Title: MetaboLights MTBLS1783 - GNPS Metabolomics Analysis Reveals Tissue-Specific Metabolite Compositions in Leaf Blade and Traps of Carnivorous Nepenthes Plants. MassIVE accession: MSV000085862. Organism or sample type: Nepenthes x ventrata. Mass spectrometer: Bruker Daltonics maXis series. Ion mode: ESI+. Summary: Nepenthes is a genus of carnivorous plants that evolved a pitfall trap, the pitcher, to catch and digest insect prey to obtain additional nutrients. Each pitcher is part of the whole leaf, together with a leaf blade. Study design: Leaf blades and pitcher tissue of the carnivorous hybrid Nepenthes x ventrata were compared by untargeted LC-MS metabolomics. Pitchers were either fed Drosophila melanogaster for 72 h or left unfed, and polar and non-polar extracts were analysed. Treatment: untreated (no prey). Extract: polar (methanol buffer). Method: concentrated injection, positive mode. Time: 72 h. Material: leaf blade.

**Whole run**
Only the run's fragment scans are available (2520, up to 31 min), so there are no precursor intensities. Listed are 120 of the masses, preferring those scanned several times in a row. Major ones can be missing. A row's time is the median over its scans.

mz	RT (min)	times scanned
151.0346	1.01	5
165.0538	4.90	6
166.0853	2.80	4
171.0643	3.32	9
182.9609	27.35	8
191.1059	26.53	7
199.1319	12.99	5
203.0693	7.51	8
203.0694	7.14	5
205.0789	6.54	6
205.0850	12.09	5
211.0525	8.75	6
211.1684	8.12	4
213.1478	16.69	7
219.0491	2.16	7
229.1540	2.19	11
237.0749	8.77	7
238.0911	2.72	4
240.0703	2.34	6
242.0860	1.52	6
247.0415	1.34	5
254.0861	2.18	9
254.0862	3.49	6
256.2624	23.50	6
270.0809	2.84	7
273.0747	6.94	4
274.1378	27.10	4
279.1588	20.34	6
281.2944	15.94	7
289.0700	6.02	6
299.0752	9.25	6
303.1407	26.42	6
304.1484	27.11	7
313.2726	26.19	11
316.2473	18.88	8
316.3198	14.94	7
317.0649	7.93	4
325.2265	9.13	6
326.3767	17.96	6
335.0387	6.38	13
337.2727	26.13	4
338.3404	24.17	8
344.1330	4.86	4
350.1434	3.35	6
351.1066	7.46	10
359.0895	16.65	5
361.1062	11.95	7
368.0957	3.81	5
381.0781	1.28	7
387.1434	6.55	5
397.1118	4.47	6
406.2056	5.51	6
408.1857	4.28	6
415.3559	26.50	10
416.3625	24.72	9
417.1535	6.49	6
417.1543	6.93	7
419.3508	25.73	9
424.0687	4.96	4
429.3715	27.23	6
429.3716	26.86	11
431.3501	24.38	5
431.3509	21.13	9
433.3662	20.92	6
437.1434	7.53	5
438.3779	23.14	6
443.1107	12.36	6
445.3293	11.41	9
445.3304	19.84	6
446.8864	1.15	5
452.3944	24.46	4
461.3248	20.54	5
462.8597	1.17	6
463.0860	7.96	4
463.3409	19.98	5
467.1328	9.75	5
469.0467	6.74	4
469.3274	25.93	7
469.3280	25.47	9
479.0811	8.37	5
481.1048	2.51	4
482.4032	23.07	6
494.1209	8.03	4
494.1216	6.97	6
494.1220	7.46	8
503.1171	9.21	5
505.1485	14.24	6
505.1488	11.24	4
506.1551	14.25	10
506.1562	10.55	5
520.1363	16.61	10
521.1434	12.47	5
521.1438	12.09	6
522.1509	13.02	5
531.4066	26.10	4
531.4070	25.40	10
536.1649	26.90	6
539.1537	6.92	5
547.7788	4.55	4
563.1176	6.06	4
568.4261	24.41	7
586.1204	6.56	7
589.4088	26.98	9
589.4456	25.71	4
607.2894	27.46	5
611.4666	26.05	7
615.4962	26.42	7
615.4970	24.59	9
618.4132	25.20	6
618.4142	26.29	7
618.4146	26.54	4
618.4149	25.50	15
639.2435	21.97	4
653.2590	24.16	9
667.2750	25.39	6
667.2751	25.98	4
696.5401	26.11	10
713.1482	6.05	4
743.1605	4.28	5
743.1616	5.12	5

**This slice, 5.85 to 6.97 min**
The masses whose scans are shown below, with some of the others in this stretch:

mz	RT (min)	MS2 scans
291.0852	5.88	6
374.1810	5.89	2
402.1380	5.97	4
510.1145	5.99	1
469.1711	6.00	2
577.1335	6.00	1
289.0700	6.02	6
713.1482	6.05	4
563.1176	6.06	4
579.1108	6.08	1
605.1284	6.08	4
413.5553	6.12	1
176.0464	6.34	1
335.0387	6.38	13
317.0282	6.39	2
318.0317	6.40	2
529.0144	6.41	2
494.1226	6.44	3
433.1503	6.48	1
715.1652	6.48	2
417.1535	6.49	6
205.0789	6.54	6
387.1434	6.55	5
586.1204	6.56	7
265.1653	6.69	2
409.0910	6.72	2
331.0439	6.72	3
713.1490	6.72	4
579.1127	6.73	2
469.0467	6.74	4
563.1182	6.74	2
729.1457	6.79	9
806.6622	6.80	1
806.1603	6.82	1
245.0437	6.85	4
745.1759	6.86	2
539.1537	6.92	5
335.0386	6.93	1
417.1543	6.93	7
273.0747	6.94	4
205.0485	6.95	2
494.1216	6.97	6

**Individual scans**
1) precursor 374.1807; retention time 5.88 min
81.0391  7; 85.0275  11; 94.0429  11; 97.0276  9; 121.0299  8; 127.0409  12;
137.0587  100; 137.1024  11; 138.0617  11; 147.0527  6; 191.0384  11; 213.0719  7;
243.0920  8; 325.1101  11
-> Tentatively Zingerone I(2)-glucopyranoside, COc1cc(CCC(C)=O)ccc1OC1OC(CO)C(O)C(O)C1O or a related isomer (C17H24O8, [M+NH4]+). A better scan would help confirm this. Estimated probability 0.62.
Annotated peaks: m/z 137.0587 C8H9O2+; m/z 97.0276 C5H5O2+; m/z 85.0275 C4H5O2+

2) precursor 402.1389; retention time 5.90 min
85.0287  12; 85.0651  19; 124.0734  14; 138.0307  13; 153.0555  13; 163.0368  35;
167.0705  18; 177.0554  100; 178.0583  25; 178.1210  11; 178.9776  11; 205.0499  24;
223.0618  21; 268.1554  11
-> Composition C17H24NO10+; not identified further. A better scan would help confirm this. Estimated probability 0.91.
Annotated peaks: m/z 268.1554 C14H22NO4+; m/z 223.0618 C14H9NO2+•; m/z 205.0499 C11H9O4+; m/z 178.1210 C11H16NO+; m/z 177.0554 C10H9O3+; m/z 167.0705 C9H11O3+; m/z 138.0307 C7H6O3+•; m/z 85.0651 C5H9O+; m/z 85.0287 C4H5O2+

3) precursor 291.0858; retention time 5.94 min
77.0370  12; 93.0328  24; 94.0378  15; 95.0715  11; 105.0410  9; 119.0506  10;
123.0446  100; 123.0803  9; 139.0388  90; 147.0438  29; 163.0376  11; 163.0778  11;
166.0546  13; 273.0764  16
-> Tentatively epicatechin, Oc1cc(O)c2c(c1)OC(c1ccc(O)c(O)c1)C(O)C2 or a related isomer (C15H14O6, [M+H]+). Estimated probability 0.55.
Candidates for C15H14O6 [M+H]+, with the chance of each: epicatechin, Oc1cc(O)c2c(c1)OC(c1ccc(O)c(O)c1)C(O)C2, p=25%; 3`,4,4`,5,7-Pentahydroxyflavan, Oc1cc(O)c2c(c1)OC(c1ccc(O)c(O)c1)CC2O, p=4%; something else, p=71%
Annotated peaks: m/z 273.0764 C15H13O5+ loss of H2O; m/z 163.0376 C9H7O3+; m/z 147.0438 C9H7O2+; m/z 139.0388 C7H7O3+; m/z 123.0803 C8H11O+; m/z 123.0446 C7H7O2+; m/z 93.0328 C6H5O+

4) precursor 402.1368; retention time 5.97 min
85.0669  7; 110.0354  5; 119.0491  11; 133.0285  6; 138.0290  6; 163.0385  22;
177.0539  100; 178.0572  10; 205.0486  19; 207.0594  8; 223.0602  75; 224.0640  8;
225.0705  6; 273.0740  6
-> Ion C17H24NO10+, likely [M+NH4]+ of C17H20O10; structure open. Estimated probability 0.80.
Annotated peaks: m/z 273.0740 C15H13O5+; m/z 223.0602 C11H11O5+; m/z 205.0486 C11H9O4+; m/z 177.0539 C10H9O3+; m/z 163.0385 C9H7O3+; m/z 133.0285 C8H5O2+; m/z 119.0491 C8H7O+

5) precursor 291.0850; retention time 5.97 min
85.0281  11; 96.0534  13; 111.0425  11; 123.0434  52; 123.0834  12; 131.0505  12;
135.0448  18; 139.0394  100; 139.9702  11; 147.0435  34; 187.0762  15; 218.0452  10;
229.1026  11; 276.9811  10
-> Ion C15H15O6+, likely [M+H]+ of C15H14O6; structure open. Estimated probability 0.71.
Candidates for C15H14O6 [M+H]+, with the chance of each: epicatechin, Oc1cc(O)c2c(c1)OC(c1ccc(O)c(O)c1)C(O)C2, p=25%; 3`,4,4`,5,7-Pentahydroxyflavan, Oc1cc(O)c2c(c1)OC(c1ccc(O)c(O)c1)CC2O, p=4%; something else, p=71%
Annotated peaks: m/z 187.0762 C12H11O2+; m/z 147.0435 C9H7O2+; m/z 139.0394 C7H7O3+; m/z 135.0448 C8H7O2+; m/z 123.0434 C7H7O2+; m/z 111.0425 C6H7O2+; m/z 85.0281 C4H5O2+

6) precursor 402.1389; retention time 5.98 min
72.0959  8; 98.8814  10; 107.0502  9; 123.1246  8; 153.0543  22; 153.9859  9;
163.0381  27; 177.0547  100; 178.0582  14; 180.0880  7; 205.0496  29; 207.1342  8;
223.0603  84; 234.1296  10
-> Ion C17H24NO10+, likely [M+NH4]+ of C17H20O10; structure open. Estimated probability 0.79.
Annotated peaks: m/z 223.0603 C11H11O5+; m/z 205.0496 C11H9O4+; m/z 177.0547 C10H9O3+; m/z 163.0381 C9H7O3+; m/z 153.0543 C8H9O3+

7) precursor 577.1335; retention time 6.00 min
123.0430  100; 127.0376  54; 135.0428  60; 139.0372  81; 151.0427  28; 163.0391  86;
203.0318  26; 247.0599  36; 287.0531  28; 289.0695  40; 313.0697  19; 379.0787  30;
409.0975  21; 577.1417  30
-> Tentative composition C30H25O12+. A better scan would help confirm this. Estimated probability 0.86.
Candidates for C30H24O12 [M+H]+, with the chance of each: Epicatechin-(2beta->7,4beta->6)-catechin, Oc1cc(O)c2c(c1)OC1(c3ccc(O)c(O)c3)Oc3cc4c(c(O)c3C2C1O)CC(O)C(c1ccc(O)c(O)c1)O4, p=11%; something else, p=89%
Annotated peaks: m/z 379.0787 C21H15O7+; m/z 313.0697 C17H13O6+; m/z 289.0695 C15H13O6+; m/z 287.0531 C15H11O6+; m/z 247.0599 C13H11O5+; m/z 203.0318 C11H7O4+; m/z 163.0391 C9H7O3+; m/z 135.0428 C8H7O2+; m/z 127.0376 C6H7O3+; m/z 123.0430 C7H7O2+

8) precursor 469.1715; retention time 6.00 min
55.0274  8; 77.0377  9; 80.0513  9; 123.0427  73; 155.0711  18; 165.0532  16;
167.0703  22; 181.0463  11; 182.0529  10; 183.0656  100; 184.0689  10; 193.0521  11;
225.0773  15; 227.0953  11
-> Ion C22H29O11+, likely [M+H]+ of C22H28O11; structure open. A better scan would help confirm this. Estimated probability 0.89.
Candidates for C22H28O11 [M+H]+, with the chance of each: COc1cc(C(=O)C(CO)Oc2c(OC)cc(C(O)C(O)CO)cc2OC)cc(OC)c1O (in silico), p=12%; something else, p=88%
Annotated peaks: m/z 183.0656 C9H11O4+; m/z 167.0703 C9H11O3+; m/z 165.0532 C9H9O3+; m/z 155.0711 C8H11O3+; m/z 123.0427 C7H7O2+; m/z 77.0377 C6H5+

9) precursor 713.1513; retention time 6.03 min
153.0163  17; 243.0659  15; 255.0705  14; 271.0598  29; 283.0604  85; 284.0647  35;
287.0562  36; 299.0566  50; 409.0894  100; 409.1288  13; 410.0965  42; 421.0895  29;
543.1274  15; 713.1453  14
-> Ion C37H29O15+, likely [M+H]+ of C37H28O15; structure open. Estimated probability 0.85.
Annotated peaks: m/z 713.1453 C37H29O15+ (precursor); m/z 543.1274 C30H23O10+; m/z 421.0895 C23H17O8+; m/z 410.0965 C22H18O8+•; m/z 409.1288 C23H21O7+; m/z 409.0894 C22H17O8+; m/z 287.0562 C15H11O6+; m/z 283.0604 C16H11O5+; m/z 271.0598 C15H11O5+; m/z 243.0659 C14H11O4+

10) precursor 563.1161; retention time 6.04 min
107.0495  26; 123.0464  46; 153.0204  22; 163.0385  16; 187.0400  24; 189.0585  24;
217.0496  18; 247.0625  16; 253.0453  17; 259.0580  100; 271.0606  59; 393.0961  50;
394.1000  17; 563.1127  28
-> Tentative composition C29H23O12+. Estimated probability 0.60.
Annotated peaks: m/z 563.1127 C29H23O12+ (precursor); m/z 393.0961 C22H17O7+; m/z 271.0606 C15H11O5+; m/z 259.0580 C14H11O5+; m/z 217.0496 C12H9O4+; m/z 163.0385 C9H7O3+; m/z 107.0495 C7H7O+

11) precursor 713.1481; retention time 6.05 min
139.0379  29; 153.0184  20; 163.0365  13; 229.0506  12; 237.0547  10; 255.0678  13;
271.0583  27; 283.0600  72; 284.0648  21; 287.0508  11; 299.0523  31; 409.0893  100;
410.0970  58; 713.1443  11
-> Ion C37H29O15+, likely [M+H]+ of C37H28O15; structure open. Estimated probability 0.86.
Annotated peaks: m/z 713.1443 C37H29O15+ (precursor); m/z 410.0970 C22H18O8+•; m/z 409.0893 C22H17O8+; m/z 299.0523 C16H11O6+; m/z 283.0600 C16H11O5+; m/z 271.0583 C15H11O5+; m/z 237.0547 C15H9O3+; m/z 229.0506 C13H9O4+; m/z 153.0184 C7H5O4+; m/z 139.0379 C7H7O3+

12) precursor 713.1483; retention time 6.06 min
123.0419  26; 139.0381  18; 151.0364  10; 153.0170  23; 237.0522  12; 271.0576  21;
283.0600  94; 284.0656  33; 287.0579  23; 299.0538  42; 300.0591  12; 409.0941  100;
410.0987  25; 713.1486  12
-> Ion C37H29O15+, likely [M+H]+ of C37H28O15; structure open. Estimated probability 0.87.
Annotated peaks: m/z 713.1486 C37H29O15+ (precursor); m/z 299.0538 C16H11O6+; m/z 283.0600 C16H11O5+; m/z 271.0576 C15H11O5+; m/z 237.0522 C15H9O3+; m/z 153.0170 C7H5O4+; m/z 139.0381 C7H7O3+

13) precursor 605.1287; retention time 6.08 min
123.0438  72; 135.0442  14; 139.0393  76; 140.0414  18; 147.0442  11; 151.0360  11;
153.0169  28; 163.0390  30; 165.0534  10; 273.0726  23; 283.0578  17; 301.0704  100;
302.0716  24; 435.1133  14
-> Ion C31H25O13+, likely [M+H]+ of C31H24O13; structure open. Estimated probability 0.93.
Annotated peaks: m/z 301.0704 C16H13O6+; m/z 283.0578 C16H11O5+; m/z 165.0534 C9H9O3+; m/z 163.0390 C9H7O3+; m/z 153.0169 C7H5O4+; m/z 147.0442 C9H7O2+; m/z 139.0393 C7H7O3+; m/z 135.0442 C8H7O2+; m/z 123.0438 C7H7O2+

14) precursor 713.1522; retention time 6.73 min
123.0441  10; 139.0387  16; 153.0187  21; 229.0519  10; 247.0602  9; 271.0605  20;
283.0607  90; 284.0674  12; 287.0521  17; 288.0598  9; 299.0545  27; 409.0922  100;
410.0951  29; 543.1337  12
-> Ion C37H29O15+, likely [M+H]+ of C37H28O15; structure open. Estimated probability 0.88.
Annotated peaks: m/z 409.0922 C22H17O8+; m/z 299.0545 C16H11O6+; m/z 287.0521 C15H11O6+; m/z 284.0674 C16H12O5+•; m/z 283.0607 C16H11O5+; m/z 271.0605 C15H11O5+; m/z 247.0602 C13H11O5+; m/z 153.0187 C7H5O4+; m/z 139.0387 C7H7O3+; m/z 123.0441 C7H7O2+

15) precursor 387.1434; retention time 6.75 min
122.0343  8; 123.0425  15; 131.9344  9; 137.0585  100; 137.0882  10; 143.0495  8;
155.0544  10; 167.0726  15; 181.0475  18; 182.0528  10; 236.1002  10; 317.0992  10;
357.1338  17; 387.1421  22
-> Ion C21H23O7+, likely [M+H]+ of C21H22O7; structure open. A better scan would help confirm this. Estimated probability 0.77.
Annotated peaks: m/z 387.1421 C21H23O7+ (precursor); m/z 357.1338 C20H21O6+ loss of CH2O; m/z 317.0992 C17H17O6+ loss of C4H6O; m/z 155.0544 C4H11O6+; m/z 143.0495 C10H7O+; m/z 137.0585 C8H9O2+; m/z 123.0425 C7H7O2+

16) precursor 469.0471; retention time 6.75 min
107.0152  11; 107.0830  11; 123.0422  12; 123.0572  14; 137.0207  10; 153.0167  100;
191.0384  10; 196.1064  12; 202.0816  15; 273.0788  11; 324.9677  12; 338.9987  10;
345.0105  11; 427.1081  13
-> Tentative formulas, best first: C11H20N4NaO11P2+ 0.22. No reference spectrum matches.

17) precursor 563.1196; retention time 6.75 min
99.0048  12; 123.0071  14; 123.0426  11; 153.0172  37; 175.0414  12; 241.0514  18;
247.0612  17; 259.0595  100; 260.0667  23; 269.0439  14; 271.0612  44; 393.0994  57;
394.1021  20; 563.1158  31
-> Tentative formulas, best first: C26H27O12S+ 0.15. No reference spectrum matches.

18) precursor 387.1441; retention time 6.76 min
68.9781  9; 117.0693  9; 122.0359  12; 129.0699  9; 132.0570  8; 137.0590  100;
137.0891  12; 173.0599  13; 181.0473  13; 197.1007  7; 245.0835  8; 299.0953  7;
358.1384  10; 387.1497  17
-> Ion C21H23O7+, likely [M+H]+ of C21H22O7; structure open. A better scan would help confirm this. Estimated probability 0.76.
Annotated peaks: m/z 358.1384 C20H22O6+•; m/z 173.0599 C11H9O2+; m/z 137.0590 C8H9O2+; m/z 129.0699 C10H9+; m/z 122.0359 C7H6O2+•; m/z 117.0693 C9H9+

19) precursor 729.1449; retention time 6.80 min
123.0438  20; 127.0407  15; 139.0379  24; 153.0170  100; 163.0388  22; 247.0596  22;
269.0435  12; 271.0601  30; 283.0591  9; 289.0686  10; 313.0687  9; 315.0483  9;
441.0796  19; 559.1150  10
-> Ion C37H29O16+, likely [M+H]+ of C37H28O16; structure open. Estimated probability 0.76.
Annotated peaks: m/z 441.0796 C22H17O10+; m/z 315.0483 C16H11O7+; m/z 313.0687 C17H13O6+; m/z 289.0686 C15H13O6+; m/z 283.0591 C16H11O5+; m/z 271.0601 C15H11O5+; m/z 269.0435 C15H9O5+; m/z 247.0596 C13H11O5+; m/z 163.0388 C9H7O3+; m/z 153.0170 C7H5O4+; m/z 139.0379 C7H7O3+; m/z 123.0438 C7H7O2+

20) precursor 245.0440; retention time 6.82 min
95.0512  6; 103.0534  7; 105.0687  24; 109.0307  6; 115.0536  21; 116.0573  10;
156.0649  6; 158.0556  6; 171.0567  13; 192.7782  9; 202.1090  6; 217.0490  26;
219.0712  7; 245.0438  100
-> Tentative composition C13H9O5+. Possibly formed in the source.

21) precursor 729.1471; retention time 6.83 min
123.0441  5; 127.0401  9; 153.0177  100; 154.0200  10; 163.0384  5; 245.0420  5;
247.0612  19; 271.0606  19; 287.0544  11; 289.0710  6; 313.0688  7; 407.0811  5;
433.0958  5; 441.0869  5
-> Ion C37H29O16+, likely [M+H]+ of C37H28O16; structure open. Estimated probability 0.77.
Annotated peaks: m/z 313.0688 C17H13O6+; m/z 289.0710 C15H13O6+; m/z 287.0544 C15H11O6+; m/z 271.0606 C15H11O5+; m/z 247.0612 C13H11O5+; m/z 245.0420 C13H9O5+; m/z 163.0384 C9H7O3+; m/z 153.0177 C7H5O4+; m/z 123.0441 C7H7O2+

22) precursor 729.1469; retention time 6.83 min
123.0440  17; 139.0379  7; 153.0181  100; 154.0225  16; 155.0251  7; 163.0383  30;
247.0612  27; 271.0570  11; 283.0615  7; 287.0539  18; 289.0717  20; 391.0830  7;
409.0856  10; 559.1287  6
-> Ion C37H29O16+, likely [M+H]+ of C37H28O16; structure open. Estimated probability 0.78.
Annotated peaks: m/z 289.0717 C15H13O6+; m/z 287.0539 C15H11O6+; m/z 283.0615 C16H11O5+; m/z 247.0612 C13H11O5+; m/z 163.0383 C9H7O3+; m/z 153.0181 C7H5O4+; m/z 139.0379 C7H7O3+; m/z 123.0440 C7H7O2+

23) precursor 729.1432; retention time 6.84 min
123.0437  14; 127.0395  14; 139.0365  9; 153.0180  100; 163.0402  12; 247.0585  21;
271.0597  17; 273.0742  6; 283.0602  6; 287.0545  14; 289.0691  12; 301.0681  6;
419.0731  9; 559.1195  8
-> Ion C37H29O16+, likely [M+H]+ of C37H28O16; structure open. Estimated probability 0.77.
Annotated peaks: m/z 559.1195 C30H23O11+; m/z 419.0731 C23H15O8+; m/z 301.0681 C16H13O6+; m/z 289.0691 C15H13O6+; m/z 287.0545 C15H11O6+; m/z 283.0602 C16H11O5+; m/z 273.0742 C15H13O5+; m/z 271.0597 C15H11O5+; m/z 247.0585 C13H11O5+; m/z 153.0180 C7H5O4+; m/z 127.0395 C6H7O3+; m/z 123.0437 C7H7O2+

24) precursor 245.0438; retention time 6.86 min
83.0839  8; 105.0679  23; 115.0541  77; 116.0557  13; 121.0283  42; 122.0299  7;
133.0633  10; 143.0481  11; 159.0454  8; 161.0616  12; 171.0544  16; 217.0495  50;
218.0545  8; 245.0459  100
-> Composition C13H9O5+; not identified further. A better scan would help confirm this. Estimated probability 0.96.
Candidates for C13H8O5 [M+H]+, with the chance of each: 7,8-Dihydroxy-1-methylnaphtho[2,3-c]furan-4,9-dione, Cc1occ2c1C(=O)c1c(ccc(O)c1O)C2=O, p=15%; Urolithin C, O=c1oc2cc(O)ccc2c2cc(O)c(O)cc12, p=7%; 3,4,8-trihydroxybenzo[c]chromen-6-one, O=c1oc2c(O)c(O)ccc2c2ccc(O)cc12, p=7%; Naphtho[2,3-c]furan-4,9-dione, 5,8-dihydroxy-1-methyl-, Cc1occ2c1C(=O)c1c(O)ccc(O)c1C2=O, p=5%; urolithin M7, O=c1oc2cc(O)ccc2c2c(O)cc(O)cc12, p=4%; something else, p=62%
Annotated peaks: m/z 245.0459 C13H9O5+ (precursor); m/z 217.0495 C12H9O4+ loss of CO; m/z 143.0481 C10H7O+; m/z 121.0283 C7H5O2+; m/z 115.0541 C9H7+

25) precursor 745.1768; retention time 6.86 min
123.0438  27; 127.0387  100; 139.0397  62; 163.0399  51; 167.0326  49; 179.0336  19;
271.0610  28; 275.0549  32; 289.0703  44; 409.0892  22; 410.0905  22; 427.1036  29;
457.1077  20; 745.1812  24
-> Ion C38H33O16+, likely [M+H]+ of C38H32O16; structure open. Estimated probability 0.73.
Annotated peaks: m/z 745.1812 C38H33O16+ (precursor); m/z 457.1077 C30H17O5+; m/z 409.0892 C22H17O8+; m/z 289.0703 C15H13O6+; m/z 275.0549 C14H11O6+; m/z 271.0610 C15H11O5+; m/z 179.0336 C9H7O4+; m/z 167.0326 C8H7O4+; m/z 139.0397 C7H7O3+; m/z 127.0387 C6H7O3+; m/z 123.0438 C7H7O2+

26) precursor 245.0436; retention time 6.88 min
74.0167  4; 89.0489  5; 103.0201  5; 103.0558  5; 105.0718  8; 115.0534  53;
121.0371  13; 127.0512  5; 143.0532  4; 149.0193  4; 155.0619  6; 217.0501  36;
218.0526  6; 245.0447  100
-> Ion C13H9O5+, likely [M+H]+ of C13H8O5; structure open. Estimated probability 0.83.
Candidates for C13H8O5 [M+H]+, with the chance of each: urolithin M7, O=c1oc2cc(O)ccc2c2c(O)cc(O)cc12, p=5%; 3,9,10-trihydro xydibenzo[b,d]pyran-6-one, O=c1oc2cc(O)ccc2c2c(O)c(O)ccc12, p=4%; Urolithin C, O=c1oc2cc(O)ccc2c2cc(O)c(O)cc12, p=3%; something else, p=88%
Annotated peaks: m/z 245.0447 C13H9O5+ (precursor); m/z 217.0501 C12H9O4+ loss of CO; m/z 115.0534 C9H7+

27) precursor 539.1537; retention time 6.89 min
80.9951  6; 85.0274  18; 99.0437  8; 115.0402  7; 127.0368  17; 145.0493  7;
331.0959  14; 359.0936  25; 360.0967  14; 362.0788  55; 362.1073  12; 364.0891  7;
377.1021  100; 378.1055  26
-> Tentative composition C28H27O11+. A better scan would help confirm this. Estimated probability 0.80.
Annotated peaks: m/z 377.1021 C22H17O6+; m/z 362.0788 C21H14O6+•; m/z 360.0967 C22H16O5+•; m/z 359.0936 C15H19O10+; m/z 331.0959 C21H15O4+; m/z 145.0493 C6H9O4+; m/z 99.0437 C5H7O2+; m/z 85.0274 C4H5O2+

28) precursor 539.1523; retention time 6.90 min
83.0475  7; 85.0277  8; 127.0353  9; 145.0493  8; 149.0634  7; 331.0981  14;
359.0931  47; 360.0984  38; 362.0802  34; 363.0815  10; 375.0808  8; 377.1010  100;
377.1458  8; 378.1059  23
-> Tentative composition C28H27O11+. Estimated probability 0.58.
Annotated peaks: m/z 377.1010 C22H17O6+; m/z 362.0802 C21H14O6+•; m/z 360.0984 C22H16O5+•; m/z 359.0931 C22H15O5+; m/z 331.0981 C21H15O4+; m/z 145.0493 C6H9O4+; m/z 85.0277 C4H5O2+

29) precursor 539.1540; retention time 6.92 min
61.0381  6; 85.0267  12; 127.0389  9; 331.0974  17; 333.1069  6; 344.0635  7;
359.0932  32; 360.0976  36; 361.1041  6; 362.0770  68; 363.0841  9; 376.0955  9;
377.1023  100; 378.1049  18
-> Tentative composition C28H27O11+. A better scan would help confirm this. Estimated probability 0.80.
Annotated peaks: m/z 377.1023 C22H17O6+; m/z 363.0841 C21H15O6+; m/z 362.0770 C21H14O6+•; m/z 361.1041 C22H17O5+; m/z 360.0976 C22H16O5+•; m/z 359.0932 C22H15O5+; m/z 331.0974 C21H15O4+; m/z 127.0389 C6H7O3+

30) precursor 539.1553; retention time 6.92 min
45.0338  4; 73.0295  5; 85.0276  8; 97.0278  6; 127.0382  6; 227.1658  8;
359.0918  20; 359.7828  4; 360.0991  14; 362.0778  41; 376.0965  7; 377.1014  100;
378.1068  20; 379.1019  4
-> Tentative composition C28H27O11+. A better scan would help confirm this. Estimated probability 0.77.
Annotated peaks: m/z 379.1019 C18H19O9+; m/z 377.1014 C22H17O6+; m/z 362.0778 C21H14O6+•; m/z 360.0991 C22H16O5+•; m/z 359.0918 C22H15O5+; m/z 127.0382 C6H7O3+; m/z 97.0278 C5H5O2+; m/z 85.0276 C4H5O2+; m/z 73.0295 C3H5O2+; m/z 45.0338 C2H5O+

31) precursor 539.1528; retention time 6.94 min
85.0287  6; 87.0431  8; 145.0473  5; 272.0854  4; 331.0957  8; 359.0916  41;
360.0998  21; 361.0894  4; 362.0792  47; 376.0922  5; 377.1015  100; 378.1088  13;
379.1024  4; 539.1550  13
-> Tentative composition C28H27O11+. Estimated probability 0.58.
Annotated peaks: m/z 539.1550 C28H27O11+ (precursor); m/z 379.1024 C18H19O9+; m/z 378.1088 C22H18O6+•; m/z 377.1015 C22H17O6+; m/z 362.0792 C21H14O6+•; m/z 361.0894 C18H17O8+; m/z 360.0998 C22H16O5+•; m/z 359.0916 C22H15O5+; m/z 331.0957 C21H15O4+; m/z 87.0431 C4H7O2+; m/z 85.0287 C4H5O2+

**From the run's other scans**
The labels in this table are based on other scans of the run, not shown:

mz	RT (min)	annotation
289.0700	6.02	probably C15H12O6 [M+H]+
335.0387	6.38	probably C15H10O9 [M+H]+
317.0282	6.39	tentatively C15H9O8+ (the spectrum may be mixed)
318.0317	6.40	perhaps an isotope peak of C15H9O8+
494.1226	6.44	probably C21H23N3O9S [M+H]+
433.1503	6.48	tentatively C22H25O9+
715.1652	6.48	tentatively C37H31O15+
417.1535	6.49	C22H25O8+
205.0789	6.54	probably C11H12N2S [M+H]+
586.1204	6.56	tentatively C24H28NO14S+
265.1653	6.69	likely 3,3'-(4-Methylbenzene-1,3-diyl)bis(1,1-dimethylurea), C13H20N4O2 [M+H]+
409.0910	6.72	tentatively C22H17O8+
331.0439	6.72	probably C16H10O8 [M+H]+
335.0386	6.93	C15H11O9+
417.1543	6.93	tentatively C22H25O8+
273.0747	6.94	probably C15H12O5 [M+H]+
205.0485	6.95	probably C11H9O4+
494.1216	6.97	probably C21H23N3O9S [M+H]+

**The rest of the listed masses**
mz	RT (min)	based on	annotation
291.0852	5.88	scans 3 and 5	tentatively epicatechin or an isomer, C15H14O6 [M+H]+
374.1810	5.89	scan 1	tentatively Zingerone I(2)-glucopyranoside or an isomer, C17H24O8 [M+NH4]+
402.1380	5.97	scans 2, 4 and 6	probably C17H20O10 [M+NH4]+
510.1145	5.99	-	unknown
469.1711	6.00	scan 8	probably C22H28O11 [M+H]+
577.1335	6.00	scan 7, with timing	probably [2M+H]+ of the molecule that gives 289.0700 (C15H12O6)
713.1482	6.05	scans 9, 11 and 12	probably C37H28O15 [M+H]+
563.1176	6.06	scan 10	tentatively C29H23O12+
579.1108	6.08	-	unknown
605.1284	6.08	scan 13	probably C31H24O13 [M+H]+
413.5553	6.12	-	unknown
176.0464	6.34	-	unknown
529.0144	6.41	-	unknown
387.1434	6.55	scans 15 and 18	probably C21H22O7 [M+H]+
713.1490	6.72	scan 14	probably C37H28O15 [M+H]+
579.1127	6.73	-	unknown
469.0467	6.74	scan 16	unknown
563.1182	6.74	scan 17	unknown
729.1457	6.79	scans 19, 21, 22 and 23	probably C37H28O16 [M+H]+
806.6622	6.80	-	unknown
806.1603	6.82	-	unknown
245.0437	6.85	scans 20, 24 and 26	probably C13H8O5 [M+H]+
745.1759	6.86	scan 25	probably C38H32O16 [M+H]+
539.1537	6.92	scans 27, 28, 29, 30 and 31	tentatively C28H27O11+

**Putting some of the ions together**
- At 6.02 min, 2 masses probably come from one molecule, C15H12O6: 289.0700 [M+H]+ and 577.1335 [2M+H]+.